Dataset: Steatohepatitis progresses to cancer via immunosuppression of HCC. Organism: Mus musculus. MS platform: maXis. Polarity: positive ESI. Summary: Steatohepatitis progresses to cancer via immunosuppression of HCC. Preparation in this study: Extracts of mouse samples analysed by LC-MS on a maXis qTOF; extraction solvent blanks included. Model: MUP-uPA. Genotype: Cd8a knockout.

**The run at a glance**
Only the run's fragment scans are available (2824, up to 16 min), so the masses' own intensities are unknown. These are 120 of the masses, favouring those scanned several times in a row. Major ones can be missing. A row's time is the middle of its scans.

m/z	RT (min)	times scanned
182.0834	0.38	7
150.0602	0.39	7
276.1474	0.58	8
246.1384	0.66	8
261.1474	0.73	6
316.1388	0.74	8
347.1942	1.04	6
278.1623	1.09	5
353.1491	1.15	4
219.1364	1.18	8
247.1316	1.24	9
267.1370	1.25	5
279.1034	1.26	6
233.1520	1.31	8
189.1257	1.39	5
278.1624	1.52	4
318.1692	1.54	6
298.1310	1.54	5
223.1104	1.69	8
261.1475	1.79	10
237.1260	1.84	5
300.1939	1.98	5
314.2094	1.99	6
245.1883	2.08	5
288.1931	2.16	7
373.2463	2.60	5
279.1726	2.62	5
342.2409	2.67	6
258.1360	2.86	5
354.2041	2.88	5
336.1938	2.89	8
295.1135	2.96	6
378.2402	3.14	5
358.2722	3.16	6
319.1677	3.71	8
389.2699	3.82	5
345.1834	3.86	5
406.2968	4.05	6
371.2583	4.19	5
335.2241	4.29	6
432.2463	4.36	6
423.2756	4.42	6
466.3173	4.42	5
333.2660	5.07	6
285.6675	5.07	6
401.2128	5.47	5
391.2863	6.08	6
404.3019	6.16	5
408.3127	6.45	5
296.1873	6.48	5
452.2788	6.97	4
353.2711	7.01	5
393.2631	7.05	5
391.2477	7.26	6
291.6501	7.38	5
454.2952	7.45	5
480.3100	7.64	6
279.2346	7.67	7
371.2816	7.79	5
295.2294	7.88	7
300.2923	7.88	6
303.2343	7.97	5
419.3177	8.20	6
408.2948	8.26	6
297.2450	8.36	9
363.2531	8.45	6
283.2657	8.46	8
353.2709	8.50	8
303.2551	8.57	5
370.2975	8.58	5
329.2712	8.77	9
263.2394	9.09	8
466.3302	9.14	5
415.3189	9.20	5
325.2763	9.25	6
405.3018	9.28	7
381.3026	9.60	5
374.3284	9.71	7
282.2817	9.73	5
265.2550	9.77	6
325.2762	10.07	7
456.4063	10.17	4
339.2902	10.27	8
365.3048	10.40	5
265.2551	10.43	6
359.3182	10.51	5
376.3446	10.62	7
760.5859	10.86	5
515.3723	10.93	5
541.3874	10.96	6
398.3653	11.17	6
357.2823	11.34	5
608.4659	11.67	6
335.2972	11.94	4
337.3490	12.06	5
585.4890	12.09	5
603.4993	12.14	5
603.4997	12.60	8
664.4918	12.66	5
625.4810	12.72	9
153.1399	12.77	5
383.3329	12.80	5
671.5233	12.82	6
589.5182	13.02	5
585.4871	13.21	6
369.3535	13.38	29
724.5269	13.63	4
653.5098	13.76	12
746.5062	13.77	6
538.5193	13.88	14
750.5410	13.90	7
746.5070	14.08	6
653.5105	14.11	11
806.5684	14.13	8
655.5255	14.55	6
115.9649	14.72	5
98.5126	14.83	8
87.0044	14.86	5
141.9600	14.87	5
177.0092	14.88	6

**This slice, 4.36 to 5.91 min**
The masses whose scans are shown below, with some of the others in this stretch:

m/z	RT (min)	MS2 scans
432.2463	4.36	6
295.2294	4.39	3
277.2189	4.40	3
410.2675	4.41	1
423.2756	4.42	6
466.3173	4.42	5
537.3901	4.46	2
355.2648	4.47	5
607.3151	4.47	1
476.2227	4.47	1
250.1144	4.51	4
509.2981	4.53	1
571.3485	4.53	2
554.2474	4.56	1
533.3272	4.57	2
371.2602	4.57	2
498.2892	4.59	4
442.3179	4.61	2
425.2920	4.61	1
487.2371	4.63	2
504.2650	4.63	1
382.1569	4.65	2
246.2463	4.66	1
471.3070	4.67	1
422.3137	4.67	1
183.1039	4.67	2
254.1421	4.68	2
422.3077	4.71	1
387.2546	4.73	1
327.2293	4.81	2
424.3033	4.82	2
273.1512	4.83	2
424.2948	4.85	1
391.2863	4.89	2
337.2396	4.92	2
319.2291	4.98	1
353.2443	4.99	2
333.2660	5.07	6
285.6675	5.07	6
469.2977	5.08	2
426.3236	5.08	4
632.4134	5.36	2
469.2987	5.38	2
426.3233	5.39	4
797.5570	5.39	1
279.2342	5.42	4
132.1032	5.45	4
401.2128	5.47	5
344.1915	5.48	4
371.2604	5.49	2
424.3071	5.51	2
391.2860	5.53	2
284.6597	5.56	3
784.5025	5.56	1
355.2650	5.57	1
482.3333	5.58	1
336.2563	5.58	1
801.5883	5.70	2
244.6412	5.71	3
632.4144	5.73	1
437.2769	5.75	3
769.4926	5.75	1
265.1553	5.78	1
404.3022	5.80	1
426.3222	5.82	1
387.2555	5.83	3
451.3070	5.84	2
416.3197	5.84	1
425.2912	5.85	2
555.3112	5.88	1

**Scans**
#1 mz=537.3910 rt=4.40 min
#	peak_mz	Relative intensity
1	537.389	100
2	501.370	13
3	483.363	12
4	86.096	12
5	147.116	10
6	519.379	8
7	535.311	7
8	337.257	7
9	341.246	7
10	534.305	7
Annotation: The ion is C30H53N2O6+. (p = 0.92).
Fragment ions: 86.096 C5H12N+; 341.246 C18H33N2O4+; 483.363 C30H47N2O3+ (3 H2O lost); 501.370 C30H49N2O4+ (2 H2O lost); 519.379 C30H51N2O5+ (H2O lost); 537.389 C30H53N2O6+ (precursor)
Possible structures for C30H52N2O6 [M+H]+ (probability): Lys-CA, CC(CCC(=O)NC(CCCCN)C(=O)O)C1CCC2C3C(O)CC4CC(O)CCC4(C)C3CC(O)C12C 20%; CC(CCC(=O)C(N)(CCCCN)C(=O)O)C1CCC2C3C(O)CC4CC(O)CCC4(C)C3CC(O)C12C 4%; CC(CCC(=O)NCCCCC(N)C(=O)O)C1CCC2C3C(O)C(O)C4CC(O)CCC4(C)C3CCC12C (in silico) 3%; none of these 73%

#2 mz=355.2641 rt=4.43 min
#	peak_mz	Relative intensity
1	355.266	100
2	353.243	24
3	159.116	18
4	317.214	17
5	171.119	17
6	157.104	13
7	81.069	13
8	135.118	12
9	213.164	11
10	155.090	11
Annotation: The ion is C24H35O2+. A better scan would help confirm this.

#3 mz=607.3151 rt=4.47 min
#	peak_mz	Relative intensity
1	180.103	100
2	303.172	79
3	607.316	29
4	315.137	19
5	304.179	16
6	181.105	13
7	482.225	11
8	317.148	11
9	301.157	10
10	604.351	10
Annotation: C33H43N4O7+; most likely C33H42N4O7 as [M+H]+. No structure assigned. (p = 0.73). Class: Tetrapyrroles and derivatives.
Fragment ions: 180.103 C10H14NO2+; 301.157 C17H21N2O3+; 303.172 C17H23N2O3+; 304.179 C14H26NO6+; 315.137 C17H19N2O4+; 317.148 C12H21N4O6+; 607.316 C33H43N4O7+ (precursor)

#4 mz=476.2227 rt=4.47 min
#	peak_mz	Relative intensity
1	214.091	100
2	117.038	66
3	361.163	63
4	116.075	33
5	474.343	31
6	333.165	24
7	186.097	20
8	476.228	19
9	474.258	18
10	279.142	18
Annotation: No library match. Formula: undetermined.

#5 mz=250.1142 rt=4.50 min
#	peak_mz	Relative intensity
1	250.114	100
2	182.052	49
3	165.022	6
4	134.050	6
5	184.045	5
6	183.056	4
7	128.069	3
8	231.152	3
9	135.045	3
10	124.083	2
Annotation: Tentatively N-(3-methylbut-2-enyl)-2-methylsulfanyl-7H-purin-6-amine, CSc1nc(NCC=C(C)C)c2[nH]cnc2n1 (C11H15N5S, [M+H]+). A better scan would help confirm this. (p = 0.54).
Fragment ions: 182.052 C6H8N5S+ (C5H8 lost); 250.114 C11H16N5S+ (precursor)
Possible structures for C11H15N5S [M+H]+ (probability): N-(3-methylbut-2-enyl)-2-methylsulfanyl-7H-purin-6-amine, CSc1nc(NCC=C(C)C)c2[nH]cnc2n1 54%; none of these 46%

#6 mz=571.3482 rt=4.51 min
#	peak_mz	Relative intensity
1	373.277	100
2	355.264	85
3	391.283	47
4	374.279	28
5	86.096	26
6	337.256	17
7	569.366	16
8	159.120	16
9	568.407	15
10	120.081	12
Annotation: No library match. Formula: undetermined. Losses from the precursor: C6H12O6 to 391.283. Small ions: 86.096 C5H12N+. Commonly read as 86.096 (leucine or isoleucine immonium), though other structures fit.

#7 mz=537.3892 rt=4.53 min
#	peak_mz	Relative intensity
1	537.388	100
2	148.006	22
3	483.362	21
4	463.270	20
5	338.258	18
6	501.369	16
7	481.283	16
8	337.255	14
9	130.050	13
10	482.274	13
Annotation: The ion is C30H53N2O6+. A better scan would help confirm this.

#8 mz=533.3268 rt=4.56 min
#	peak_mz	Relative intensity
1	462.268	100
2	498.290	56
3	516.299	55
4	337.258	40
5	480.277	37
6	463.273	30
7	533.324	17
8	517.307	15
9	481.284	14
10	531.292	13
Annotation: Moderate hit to Taurocholic acid, CC(CCC(O)=NCCS(=O)(=O)O)C1CCC2C3C(O)CC4CC(O)CCC4(C)C3CC(O)C12C; C26H45NO7S as [M+NH4]+. The formula is firmer than the structure.
Fragment ions: 480.277 C26H42NO5S+ (2 H2O + NH3 lost); 498.290 C26H44NO6S+ (H2O + NH3 lost); 516.299 C26H46NO7S+ (NH3 lost); 533.324 C26H49N2O7S+ (precursor)

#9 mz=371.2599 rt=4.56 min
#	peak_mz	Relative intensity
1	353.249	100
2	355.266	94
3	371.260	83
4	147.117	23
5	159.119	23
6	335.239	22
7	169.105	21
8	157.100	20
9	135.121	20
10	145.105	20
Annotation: The ion is C24H35O3+.

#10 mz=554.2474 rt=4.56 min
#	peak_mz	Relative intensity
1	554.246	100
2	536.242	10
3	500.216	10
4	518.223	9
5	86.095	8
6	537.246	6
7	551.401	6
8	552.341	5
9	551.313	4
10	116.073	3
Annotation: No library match. Formula: undetermined. Losses from the precursor: 3 H2O to 500.216. Small ions: 116.073 C5H10NO2+.

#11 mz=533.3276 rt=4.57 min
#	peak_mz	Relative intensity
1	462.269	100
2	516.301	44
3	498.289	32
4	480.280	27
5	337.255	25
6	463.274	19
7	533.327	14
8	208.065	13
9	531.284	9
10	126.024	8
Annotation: Tentative: Taurocholic acid (C26H45NO7S, [M+NH4]+), CC(CCC(O)=NCCS(=O)(=O)O)C1CCC2C3C(O)CC4CC(O)CCC4(C)C3CC(O)C12C, or a close isomer.
Fragment ions: 126.024 C2H8NO3S+; 208.065 C7H14NO4S+; 462.269 C26H40NO4S+; 480.280 C26H42NO5S+ (2 H2O + NH3 lost); 498.289 C26H44NO6S+ (H2O + NH3 lost); 516.301 C26H46NO7S+ (NH3 lost); 533.327 C26H49N2O7S+ (precursor)

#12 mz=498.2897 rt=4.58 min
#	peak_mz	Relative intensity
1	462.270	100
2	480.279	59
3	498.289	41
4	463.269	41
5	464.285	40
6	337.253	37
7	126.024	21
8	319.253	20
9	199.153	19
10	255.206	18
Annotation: Comes out with scan 8, and together they fit one molecule, C26H45NO7S, as [M+NH4]+ there and [M+H-H2O]+ here. The ion is then C26H44NO6S+.
Fragment ions: 126.024 C2H8NO3S+; 199.153 C12H23S+; 337.253 C24H33O+; 462.270 C26H40NO4S+ (2 H2O lost); 480.279 C26H42NO5S+ (H2O lost); 498.289 C26H44NO6S+ (precursor)

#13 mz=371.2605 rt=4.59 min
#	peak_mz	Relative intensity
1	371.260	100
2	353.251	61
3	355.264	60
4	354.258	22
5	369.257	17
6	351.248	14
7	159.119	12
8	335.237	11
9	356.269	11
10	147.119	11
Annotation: The ion is C24H35O3+. (p = 0.98).
Fragment ions: 147.119 C11H15+; 159.119 C12H15+; 335.237 C24H31O+ (2 H2O lost); 353.251 C24H33O2+ (H2O lost); 371.260 C24H35O3+ (precursor)

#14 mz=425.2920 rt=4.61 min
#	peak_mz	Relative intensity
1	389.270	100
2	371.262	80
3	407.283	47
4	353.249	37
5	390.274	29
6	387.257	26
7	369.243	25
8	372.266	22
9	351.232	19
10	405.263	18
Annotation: C24H41O6+; most likely C24H40O6 as [M+H]+. No structure assigned. (p = 0.94).
Fragment ions: 353.249 C24H33O2+; 371.262 C24H35O3+ (3 H2O lost); 389.270 C24H37O4+ (2 H2O lost); 407.283 C24H39O5+ (H2O lost)

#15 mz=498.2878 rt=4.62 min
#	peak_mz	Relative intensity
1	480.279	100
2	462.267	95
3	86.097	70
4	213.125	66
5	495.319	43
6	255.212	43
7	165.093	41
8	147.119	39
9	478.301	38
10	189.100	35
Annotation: Elutes with scan 8, and together they fit one molecule, C26H45NO7S, as [M+NH4]+ there and [M+H-H2O]+ here. So this ion is probably C26H44NO6S+.
Fragment ions: 86.097 C5H12N+; 147.119 C11H15+; 165.093 C10H13O2+; 255.212 C19H27+; 462.267 C26H40NO4S+ (2 H2O lost); 480.279 C26H42NO5S+ (H2O lost)

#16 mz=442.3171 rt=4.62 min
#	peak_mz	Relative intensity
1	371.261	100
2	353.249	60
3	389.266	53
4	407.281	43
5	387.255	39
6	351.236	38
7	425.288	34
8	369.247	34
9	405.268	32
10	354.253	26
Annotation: Elutes with scan 14, and together they fit one molecule, C24H40O6, as [M+H]+ there and [M+NH4]+ here. The ion is then C24H44NO6+.

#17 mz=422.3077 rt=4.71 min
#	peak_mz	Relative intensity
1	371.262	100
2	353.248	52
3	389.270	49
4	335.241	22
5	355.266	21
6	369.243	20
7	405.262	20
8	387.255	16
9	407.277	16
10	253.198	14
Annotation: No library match. Formula: undetermined.

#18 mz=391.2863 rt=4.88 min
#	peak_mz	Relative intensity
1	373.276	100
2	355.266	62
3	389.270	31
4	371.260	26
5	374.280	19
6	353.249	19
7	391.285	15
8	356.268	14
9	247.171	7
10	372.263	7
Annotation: The ion is C24H39O4+. (p = 1.00).
Fragment ions: 247.171 C16H23O2+; 355.266 C24H35O2+ (2 H2O lost); 373.276 C24H37O3+ (H2O lost); 391.285 C24H39O4+ (precursor)

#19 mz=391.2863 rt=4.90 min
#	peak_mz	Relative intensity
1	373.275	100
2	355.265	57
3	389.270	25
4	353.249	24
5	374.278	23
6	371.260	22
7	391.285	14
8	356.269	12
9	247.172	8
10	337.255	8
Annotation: The ion is C24H39O4+. (p = 1.00). Class: Steroids and steroid derivatives.
Fragment ions: 247.172 C16H23O2+; 337.255 C24H33O+ (3 H2O lost); 355.265 C24H35O2+ (2 H2O lost); 373.275 C24H37O3+ (H2O lost); 391.285 C24H39O4+ (precursor)

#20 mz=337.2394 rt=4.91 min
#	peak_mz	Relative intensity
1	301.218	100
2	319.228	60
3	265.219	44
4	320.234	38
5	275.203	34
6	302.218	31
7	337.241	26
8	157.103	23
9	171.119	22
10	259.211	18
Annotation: The ion is C20H33O4+. (p = 1.00).
Fragment ions: 157.103 C12H13+; 171.119 C13H15+; 265.219 C17H29O2+ (C3H4O2 lost); 275.203 C18H27O2+ (C2H6O2 lost); 301.218 C20H29O2+ (2 H2O lost); 319.228 C20H31O3+ (H2O lost); 337.241 C20H33O4+ (precursor)

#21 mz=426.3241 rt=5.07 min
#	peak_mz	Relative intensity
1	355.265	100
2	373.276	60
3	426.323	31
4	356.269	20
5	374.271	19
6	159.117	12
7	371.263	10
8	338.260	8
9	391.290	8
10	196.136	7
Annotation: [M+NH4]+ of C24H40O5. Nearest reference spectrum cholic acid, CC(CCC(=O)O)C1CCC2C3C(O)CC4CC(O)CCC4(C)C3CC(O)C12C; the fit is partial, so an isomer is as likely.
Fragment ions: 159.117 C12H15+; 355.265 C24H35O2+; 373.276 C24H37O3+ (2 H2O + NH3 lost); 374.271 C23H36NO3+; 391.290 C24H39O4+ (H2O + NH3 lost); 426.323 C24H44NO5+ (precursor)

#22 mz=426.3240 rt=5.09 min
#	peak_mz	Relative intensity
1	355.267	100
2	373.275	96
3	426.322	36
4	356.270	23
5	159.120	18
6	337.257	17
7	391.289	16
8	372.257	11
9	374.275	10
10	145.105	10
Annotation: Tentative: cholic acid (C24H40O5, [M+NH4]+), CC(CCC(=O)O)C1CCC2C3C(O)CC4CC(O)CCC4(C)C3CC(O)C12C, or a close isomer.
Fragment ions: 337.257 C24H33O+; 355.267 C24H35O2+; 373.275 C24H37O3+ (2 H2O + NH3 lost); 374.275 C23H36NO3+; 391.289 C24H39O4+ (H2O + NH3 lost); 426.322 C24H44NO5+ (precursor)

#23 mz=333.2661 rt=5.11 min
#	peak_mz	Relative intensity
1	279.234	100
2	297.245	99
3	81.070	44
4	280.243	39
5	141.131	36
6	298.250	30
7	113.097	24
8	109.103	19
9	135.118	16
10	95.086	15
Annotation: C18H37O5+; most likely C18H36O5 as [M+H]+. No structure assigned. (p = 0.91). Class: Fatty Acyls.
Fragment ions: 81.070 C6H9+; 95.086 C7H11+; 109.103 C8H13+; 113.097 C7H13O+; 135.118 C10H15+; 279.234 C18H31O2+ (3 H2O lost); 297.245 C18H33O3+ (2 H2O lost)

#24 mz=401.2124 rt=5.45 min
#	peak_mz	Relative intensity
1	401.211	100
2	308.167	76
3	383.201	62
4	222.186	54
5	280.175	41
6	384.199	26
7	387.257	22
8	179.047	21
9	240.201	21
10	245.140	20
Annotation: C19H33N2O5S+; most likely C19H32N2O5S as [M+H]+. No structure assigned. A better scan would help confirm this. (p = 0.76).
Fragment ions: 179.047 C8H7N2O3+; 222.186 C14H24NO+; 280.175 C16H26NOS+; 383.201 C19H31N2O4S+ (H2O lost); 401.211 C19H33N2O5S+ (precursor)

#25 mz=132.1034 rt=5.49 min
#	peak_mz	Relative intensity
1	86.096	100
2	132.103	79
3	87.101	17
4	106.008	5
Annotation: C6H14NO2+; most likely C6H13NO2 as [M+H]+. No structure assigned. (p = 0.86). Class: Carboxylic acids and derivatives. A better scan would help confirm this.
Fragment ions: 86.096 C5H12N+ (CH2O2 lost); 132.103 C6H14NO2+ (precursor)
Possible structures for C6H13NO2 [M+H]+ (probability): Isoleucine, CCC(C)C(N)C(=O)O 27%; Leucine, CC(C)CC(N)C(=O)O 4%; none of these 69%

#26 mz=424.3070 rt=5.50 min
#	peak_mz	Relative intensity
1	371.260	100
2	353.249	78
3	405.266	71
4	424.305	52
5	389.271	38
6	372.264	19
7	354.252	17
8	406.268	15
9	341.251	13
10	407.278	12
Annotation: C24H42NO5+; most likely C24H38O5 as [M+NH4]+. No structure assigned. (p = 0.94).
Fragment ions: 341.251 C23H33O2+; 353.249 C24H33O2+; 371.260 C24H35O3+ (2 H2O + NH3 lost); 389.271 C24H37O4+ (H2O + NH3 lost); 424.305 C24H42NO5+ (precursor)
Possible structures for C24H38O5 [M+NH4]+ (probability): 3beta,7alpha,12alpha-Trihydroxychol-5-en-24-oic Acid, CC(CCC(=O)O)C1CCC2C3C(O)C=C4CC(O)CCC4(C)C3CC(O)C12C 12%; none of these 88%

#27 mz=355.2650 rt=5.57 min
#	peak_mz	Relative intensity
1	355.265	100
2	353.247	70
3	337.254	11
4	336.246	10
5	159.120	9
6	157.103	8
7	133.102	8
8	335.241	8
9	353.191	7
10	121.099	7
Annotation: The ion is C24H35O2+. Possibly formed in the source.

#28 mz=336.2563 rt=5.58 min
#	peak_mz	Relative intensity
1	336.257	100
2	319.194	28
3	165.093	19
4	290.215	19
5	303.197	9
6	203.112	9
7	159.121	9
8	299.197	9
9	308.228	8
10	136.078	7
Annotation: Ion formula probably C20H34NO3+. A better scan would help confirm this.

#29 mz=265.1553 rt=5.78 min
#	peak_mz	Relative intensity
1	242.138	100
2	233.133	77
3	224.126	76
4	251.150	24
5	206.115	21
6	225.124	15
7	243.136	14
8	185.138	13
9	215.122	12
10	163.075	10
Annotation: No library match. Formula: undetermined.

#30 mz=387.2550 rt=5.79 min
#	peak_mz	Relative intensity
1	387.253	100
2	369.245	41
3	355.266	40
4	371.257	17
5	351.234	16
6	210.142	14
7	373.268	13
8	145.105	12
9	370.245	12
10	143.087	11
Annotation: Ion formula probably C24H35O4+. (p = 0.76).
Fragment ions: 143.087 C11H11+; 351.234 C24H31O2+ (2 H2O lost); 369.245 C24H33O3+ (H2O lost); 387.253 C24H35O4+ (precursor)

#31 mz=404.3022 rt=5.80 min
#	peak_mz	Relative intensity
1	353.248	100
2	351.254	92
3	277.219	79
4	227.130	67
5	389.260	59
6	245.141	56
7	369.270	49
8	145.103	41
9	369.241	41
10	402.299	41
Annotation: Ion formula probably C21H42NO6+. This ion alone may not settle the call.

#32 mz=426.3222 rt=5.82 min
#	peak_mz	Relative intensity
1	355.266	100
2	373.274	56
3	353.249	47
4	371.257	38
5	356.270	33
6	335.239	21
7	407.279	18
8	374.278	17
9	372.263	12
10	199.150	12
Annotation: [M+NH4]+ of C24H40O5; probably cholic acid, CC(CCC(=O)O)C1CCC2C3C(O)CC4CC(O)CCC4(C)C3CC(O)C12C or a near isomer.

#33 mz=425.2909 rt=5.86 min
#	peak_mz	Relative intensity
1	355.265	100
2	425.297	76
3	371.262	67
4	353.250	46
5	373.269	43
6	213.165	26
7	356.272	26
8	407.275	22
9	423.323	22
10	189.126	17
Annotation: The ion is C24H41O6+.

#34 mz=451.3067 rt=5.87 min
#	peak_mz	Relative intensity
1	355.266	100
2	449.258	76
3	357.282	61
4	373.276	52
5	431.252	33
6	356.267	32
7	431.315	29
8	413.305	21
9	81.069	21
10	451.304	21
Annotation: Ion formula probably C26H43O6+.

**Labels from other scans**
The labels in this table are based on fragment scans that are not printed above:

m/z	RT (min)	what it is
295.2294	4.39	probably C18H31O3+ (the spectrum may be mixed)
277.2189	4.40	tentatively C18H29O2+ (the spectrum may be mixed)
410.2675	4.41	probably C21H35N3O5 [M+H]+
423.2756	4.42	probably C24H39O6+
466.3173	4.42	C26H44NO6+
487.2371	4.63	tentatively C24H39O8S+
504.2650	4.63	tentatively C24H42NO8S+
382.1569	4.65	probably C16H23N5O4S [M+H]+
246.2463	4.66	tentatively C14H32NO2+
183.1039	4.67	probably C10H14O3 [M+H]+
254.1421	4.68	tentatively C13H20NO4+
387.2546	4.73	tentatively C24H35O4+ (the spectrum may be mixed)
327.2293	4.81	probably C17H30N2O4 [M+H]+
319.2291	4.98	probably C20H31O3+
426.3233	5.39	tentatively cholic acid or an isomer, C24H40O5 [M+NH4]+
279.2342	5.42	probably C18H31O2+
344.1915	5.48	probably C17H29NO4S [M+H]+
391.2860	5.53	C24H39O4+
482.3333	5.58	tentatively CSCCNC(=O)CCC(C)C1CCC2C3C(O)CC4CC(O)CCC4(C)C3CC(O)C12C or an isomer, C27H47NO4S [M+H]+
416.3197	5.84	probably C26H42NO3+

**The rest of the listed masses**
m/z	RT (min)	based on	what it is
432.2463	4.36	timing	probably [M+Na]+ of the molecule that gives 410.2675 (C21H35N3O5)
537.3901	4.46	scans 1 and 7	C30H53N2O6+
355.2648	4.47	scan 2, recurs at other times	probably C24H35O2+ (perhaps background, or a peak's tail)
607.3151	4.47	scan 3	probably C33H42N4O7 [M+H]+
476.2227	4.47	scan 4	unknown
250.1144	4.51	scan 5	tentatively N-(3-methylbut-2-enyl)-2-methylsulfanyl-7H-purin-6-amine, C11H15N5S [M+H]+
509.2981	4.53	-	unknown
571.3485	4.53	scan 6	unknown
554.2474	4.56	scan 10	unknown
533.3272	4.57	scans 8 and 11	tentatively Taurocholic acid or an isomer, C26H45NO7S [M+NH4]+
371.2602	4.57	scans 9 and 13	probably C24H35O3+
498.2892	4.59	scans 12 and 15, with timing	probably [M+H-H2O]+ of the molecule that gives 533.3272 (tentatively Taurocholic acid or an isomer)
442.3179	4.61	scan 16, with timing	probably [M+NH4]+ of the molecule that gives 425.2920 (C24H40O6)
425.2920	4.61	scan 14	probably C24H40O6 [M+H]+
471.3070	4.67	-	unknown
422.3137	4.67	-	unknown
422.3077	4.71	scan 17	unknown
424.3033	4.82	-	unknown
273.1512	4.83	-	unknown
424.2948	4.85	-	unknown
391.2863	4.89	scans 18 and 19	C24H39O4+
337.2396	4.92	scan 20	C20H33O4+
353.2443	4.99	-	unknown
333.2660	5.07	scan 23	probably C18H36O5 [M+H]+
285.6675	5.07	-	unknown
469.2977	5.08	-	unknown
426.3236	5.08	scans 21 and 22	tentatively cholic acid or an isomer, C24H40O5 [M+NH4]+
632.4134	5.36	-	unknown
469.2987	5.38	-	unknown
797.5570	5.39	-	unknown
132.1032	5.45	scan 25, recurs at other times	probably C6H13NO2 [M+H]+ (perhaps background, or a peak's tail)
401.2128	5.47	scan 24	probably C19H32N2O5S [M+H]+
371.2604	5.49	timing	probably [M+H-2H2O]+ of the molecule that gives 424.3071 (C24H38O5)
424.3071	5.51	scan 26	probably C24H38O5 [M+NH4]+
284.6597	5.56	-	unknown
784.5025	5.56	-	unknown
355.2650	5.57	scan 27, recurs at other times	probably C24H35O2+ (perhaps background, or a peak's tail)
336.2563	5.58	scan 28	tentatively C20H34NO3+
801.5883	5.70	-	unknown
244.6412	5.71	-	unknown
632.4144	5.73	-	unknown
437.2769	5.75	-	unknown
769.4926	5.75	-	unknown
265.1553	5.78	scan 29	unknown
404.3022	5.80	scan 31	tentatively C21H42NO6+
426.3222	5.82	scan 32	likely cholic acid or an isomer, C24H40O5 [M+NH4]+
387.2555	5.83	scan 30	tentatively C24H35O4+
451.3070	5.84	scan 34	tentatively C26H43O6+
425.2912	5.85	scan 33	probably C24H41O6+
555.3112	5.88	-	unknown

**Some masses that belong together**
- At 4.41 min, 2 masses probably come from one molecule, C21H35N3O5: 410.2675 [M+H]+ and 432.2463 [M+Na]+.
- At 4.57 min, 2 masses probably come from one molecule, tentatively Taurocholic acid or an isomer (C26H45NO7S): 533.3272 [M+NH4]+ and 498.2892 [M+H-H2O]+.
- At 4.61 min, 2 masses probably come from one molecule, C24H40O6: 425.2920 [M+H]+ and 442.3179 [M+NH4]+.
- At 5.51 min, 2 masses probably come from one molecule, C24H38O5: 424.3071 [M+NH4]+ and 371.2604 [M+H-2H2O]+.